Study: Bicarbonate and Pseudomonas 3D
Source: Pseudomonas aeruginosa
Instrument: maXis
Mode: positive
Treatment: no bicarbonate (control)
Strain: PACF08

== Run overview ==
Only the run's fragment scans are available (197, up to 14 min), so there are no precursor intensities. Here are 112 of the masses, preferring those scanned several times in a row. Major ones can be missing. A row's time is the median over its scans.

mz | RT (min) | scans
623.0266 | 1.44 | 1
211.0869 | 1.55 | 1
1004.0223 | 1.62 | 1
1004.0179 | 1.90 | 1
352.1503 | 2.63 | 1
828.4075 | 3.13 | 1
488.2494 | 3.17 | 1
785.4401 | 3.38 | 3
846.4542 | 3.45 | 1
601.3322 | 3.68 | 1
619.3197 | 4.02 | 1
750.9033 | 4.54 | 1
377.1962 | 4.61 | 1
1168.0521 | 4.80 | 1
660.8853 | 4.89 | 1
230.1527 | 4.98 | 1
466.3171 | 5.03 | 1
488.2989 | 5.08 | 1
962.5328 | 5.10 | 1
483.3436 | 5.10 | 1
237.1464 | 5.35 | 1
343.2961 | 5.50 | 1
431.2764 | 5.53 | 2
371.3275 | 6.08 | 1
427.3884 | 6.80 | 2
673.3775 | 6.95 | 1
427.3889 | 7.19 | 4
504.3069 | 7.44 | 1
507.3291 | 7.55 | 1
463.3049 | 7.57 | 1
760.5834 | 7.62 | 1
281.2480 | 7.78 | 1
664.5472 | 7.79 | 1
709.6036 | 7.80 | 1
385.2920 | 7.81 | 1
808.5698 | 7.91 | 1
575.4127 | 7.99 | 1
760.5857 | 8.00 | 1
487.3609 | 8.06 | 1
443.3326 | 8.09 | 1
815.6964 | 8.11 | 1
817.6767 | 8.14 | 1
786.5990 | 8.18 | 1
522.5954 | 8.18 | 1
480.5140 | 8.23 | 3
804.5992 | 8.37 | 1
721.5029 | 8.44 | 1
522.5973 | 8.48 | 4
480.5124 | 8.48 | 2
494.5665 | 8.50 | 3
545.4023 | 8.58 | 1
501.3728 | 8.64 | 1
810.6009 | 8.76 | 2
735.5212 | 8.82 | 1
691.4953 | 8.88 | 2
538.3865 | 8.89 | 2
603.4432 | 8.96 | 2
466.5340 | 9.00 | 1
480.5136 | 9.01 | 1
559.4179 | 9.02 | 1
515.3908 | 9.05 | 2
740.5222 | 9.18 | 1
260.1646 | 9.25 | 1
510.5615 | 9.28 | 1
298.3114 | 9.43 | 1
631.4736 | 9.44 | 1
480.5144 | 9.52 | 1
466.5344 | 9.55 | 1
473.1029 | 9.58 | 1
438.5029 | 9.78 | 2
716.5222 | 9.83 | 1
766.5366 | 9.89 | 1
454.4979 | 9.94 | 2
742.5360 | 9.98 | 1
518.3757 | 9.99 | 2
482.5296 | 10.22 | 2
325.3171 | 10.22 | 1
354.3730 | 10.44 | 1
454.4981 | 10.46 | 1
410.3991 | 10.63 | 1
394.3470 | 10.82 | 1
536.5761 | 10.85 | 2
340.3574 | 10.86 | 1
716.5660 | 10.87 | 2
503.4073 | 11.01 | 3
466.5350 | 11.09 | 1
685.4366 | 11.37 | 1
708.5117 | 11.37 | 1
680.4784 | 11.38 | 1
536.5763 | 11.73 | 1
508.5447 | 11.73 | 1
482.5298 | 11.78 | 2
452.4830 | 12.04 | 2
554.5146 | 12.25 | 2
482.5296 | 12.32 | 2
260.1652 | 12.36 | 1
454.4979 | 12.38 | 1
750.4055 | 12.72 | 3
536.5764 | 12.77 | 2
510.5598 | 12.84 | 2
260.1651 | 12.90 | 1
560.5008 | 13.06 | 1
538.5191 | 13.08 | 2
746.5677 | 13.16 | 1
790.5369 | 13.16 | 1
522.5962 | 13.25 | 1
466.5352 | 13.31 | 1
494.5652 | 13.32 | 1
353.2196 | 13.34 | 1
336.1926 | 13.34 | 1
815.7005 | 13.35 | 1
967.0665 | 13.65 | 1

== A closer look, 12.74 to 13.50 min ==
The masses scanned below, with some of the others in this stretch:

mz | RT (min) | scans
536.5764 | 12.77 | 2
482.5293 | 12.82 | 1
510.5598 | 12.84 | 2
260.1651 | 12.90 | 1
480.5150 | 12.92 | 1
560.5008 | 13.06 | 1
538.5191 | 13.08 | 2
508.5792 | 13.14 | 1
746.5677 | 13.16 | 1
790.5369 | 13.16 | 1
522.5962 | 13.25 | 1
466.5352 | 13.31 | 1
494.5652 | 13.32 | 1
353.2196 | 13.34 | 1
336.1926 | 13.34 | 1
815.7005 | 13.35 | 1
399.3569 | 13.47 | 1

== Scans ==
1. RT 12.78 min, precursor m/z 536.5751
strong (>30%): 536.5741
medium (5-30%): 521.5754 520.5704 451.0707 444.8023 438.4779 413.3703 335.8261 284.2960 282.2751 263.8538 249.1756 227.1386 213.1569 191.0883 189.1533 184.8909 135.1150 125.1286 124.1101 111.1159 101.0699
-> Tentative composition C36H74NO+. A better scan would help confirm this.

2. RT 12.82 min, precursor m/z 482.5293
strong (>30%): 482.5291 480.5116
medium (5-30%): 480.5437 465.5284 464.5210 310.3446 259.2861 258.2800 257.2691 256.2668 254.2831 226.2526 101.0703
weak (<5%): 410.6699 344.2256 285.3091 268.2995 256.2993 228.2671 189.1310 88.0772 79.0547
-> The ion is C32H68NO+. A better scan would help confirm this.

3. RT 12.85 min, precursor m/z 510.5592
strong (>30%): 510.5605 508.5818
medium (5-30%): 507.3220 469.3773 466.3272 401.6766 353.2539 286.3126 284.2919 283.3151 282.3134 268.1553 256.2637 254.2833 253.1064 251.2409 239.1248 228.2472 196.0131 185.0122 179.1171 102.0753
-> Tentative composition C34H72NO+. A better scan would help confirm this.

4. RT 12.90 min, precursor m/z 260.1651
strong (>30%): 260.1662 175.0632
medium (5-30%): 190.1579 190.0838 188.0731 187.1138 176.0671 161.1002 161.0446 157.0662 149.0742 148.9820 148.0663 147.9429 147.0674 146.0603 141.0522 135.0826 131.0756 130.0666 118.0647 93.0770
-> Tentatively 2-heptyl-3-hydroxy-4(1H)-Quinolone, CCCCCCCc1nc2ccccc2c(O)c1O or a related isomer (C16H21NO2, [M+H]+). Estimated probability 0.64.
Peak assignments: 118.0647 C8H8N+ | 146.0603 C9H8NO+ | 147.0674 C9H9NO+• | 175.0632 C10H9NO2+• | 190.1579 C13H20N+ (loss of C3H2O2) | 260.1662 C16H22NO2+ precursor
Structure candidates for C16H21NO2 [M+H]+, most likely first: 2-heptyl-3-hydroxy-4(1H)-Quinolone, CCCCCCCc1nc2ccccc2c(O)c1O (0.43) | other (0.57)

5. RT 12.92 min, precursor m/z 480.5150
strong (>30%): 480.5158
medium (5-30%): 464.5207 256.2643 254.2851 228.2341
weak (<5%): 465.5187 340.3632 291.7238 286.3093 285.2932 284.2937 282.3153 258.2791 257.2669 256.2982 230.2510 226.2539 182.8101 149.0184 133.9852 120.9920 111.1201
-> Tentative composition C32H66NO+.

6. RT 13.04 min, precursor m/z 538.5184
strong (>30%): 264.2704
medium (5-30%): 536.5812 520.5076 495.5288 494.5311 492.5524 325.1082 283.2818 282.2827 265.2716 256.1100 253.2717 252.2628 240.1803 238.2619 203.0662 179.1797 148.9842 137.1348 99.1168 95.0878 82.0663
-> The ion is C34H68NO3+.

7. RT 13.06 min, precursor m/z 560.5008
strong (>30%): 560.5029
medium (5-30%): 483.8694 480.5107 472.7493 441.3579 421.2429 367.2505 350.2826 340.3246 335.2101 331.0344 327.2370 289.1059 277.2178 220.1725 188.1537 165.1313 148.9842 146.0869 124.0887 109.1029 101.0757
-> The ion is C34H67NNaO3+. Another ion of the same compound would help confirm this. Some main peaks are unassigned, so the spectrum may be mixed.

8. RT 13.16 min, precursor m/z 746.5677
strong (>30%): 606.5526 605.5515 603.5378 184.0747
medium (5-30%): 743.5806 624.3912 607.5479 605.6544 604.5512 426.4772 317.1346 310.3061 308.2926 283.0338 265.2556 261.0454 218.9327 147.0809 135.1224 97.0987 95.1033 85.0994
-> The ion is C41H81NO8P+. Estimated probability 0.98.
Peak assignments: 147.0809 C10H11O+ | 184.0747 C12H10NO+ | 308.2926 C20H38NO+ | 317.1346 C11H26O8P+ | 603.5378 C39H71O4+ | 605.5515 C39H73O4+

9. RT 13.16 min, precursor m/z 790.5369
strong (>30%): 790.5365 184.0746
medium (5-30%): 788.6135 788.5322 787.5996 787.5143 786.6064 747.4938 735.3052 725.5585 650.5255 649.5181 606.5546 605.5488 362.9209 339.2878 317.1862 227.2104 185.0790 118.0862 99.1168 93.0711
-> Tentative composition C45H77NO8P+. Estimated probability 0.76.
Peak assignments: 99.1168 C7H15+ | 118.0862 C5H12NO2+ | 317.1862 C16H30O4P+ | 339.2878 C21H39O3+ | 605.5488 C39H73O4+ | 649.5181 C43H69O4+ | 650.5255 C39H73NO4P+ | 747.4938 C43H72O8P+ (loss of C2H5N)

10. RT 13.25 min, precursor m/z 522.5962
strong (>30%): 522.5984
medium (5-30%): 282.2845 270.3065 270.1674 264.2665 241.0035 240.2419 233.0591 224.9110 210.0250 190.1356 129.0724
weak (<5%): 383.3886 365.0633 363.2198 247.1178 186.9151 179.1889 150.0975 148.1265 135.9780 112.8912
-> Tentative composition C36H76N+.

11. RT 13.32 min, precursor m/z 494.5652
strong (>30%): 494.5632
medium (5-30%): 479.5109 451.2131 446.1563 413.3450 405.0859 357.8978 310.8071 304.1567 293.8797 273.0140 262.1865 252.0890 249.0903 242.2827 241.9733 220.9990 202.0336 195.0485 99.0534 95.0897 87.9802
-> Tentative composition C34H72N+.

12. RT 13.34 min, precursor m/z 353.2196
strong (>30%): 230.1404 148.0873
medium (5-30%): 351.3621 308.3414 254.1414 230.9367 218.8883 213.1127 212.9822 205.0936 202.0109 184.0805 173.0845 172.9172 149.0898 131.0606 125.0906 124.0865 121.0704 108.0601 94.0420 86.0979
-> Tentative composition C18H25N8+. Estimated probability 0.59.
Peak assignments: 124.0865 C6H10N3+ | 131.0606 C8H7N2+ | 148.0873 C8H10N3+ | 213.1127 C12H13N4+ | 230.1404 C12H16N5+ | 254.1414 C14H16N5+ (loss of C4H9N3)

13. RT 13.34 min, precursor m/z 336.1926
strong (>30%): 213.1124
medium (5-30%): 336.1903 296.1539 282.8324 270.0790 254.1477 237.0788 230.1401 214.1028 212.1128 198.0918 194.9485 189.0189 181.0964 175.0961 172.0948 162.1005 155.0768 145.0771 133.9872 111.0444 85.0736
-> Tentative composition C18H22N7+. A better scan would help confirm this. Some main peaks are unassigned, so the spectrum may be mixed.

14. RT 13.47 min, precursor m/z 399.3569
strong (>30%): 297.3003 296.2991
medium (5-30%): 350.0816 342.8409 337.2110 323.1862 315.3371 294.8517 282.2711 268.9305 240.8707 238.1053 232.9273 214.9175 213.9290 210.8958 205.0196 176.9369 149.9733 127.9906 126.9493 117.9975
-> Tentative composition C23H47N2O3+. Some main peaks are unassigned, so the spectrum may be mixed.

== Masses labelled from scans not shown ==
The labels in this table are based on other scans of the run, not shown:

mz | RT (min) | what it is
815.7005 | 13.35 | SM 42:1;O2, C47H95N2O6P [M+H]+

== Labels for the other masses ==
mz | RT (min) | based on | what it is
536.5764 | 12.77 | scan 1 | tentatively C36H74NO+
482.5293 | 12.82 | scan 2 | probably C32H68NO+
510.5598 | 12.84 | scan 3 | tentatively C34H72NO+
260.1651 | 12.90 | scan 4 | tentatively 2-heptyl-3-hydroxy-4(1H)-Quinolone or an isomer, C16H21NO2 [M+H]+
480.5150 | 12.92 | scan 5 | tentatively C32H66NO+
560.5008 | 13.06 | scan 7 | probably C34H67NNaO3+ (the spectrum may be mixed)
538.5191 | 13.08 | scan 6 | probably C34H68NO3+
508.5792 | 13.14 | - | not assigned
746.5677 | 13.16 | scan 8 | C41H81NO8P+
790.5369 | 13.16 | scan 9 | tentatively C45H77NO8P+
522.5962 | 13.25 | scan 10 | tentatively C36H76N+
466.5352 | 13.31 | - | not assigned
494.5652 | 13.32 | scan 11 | tentatively C34H72N+
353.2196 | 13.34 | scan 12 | tentatively C18H25N8+
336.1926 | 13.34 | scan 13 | tentatively C18H22N7+ (the spectrum may be mixed)
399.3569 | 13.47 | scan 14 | tentatively C23H47N2O3+ (the spectrum may be mixed)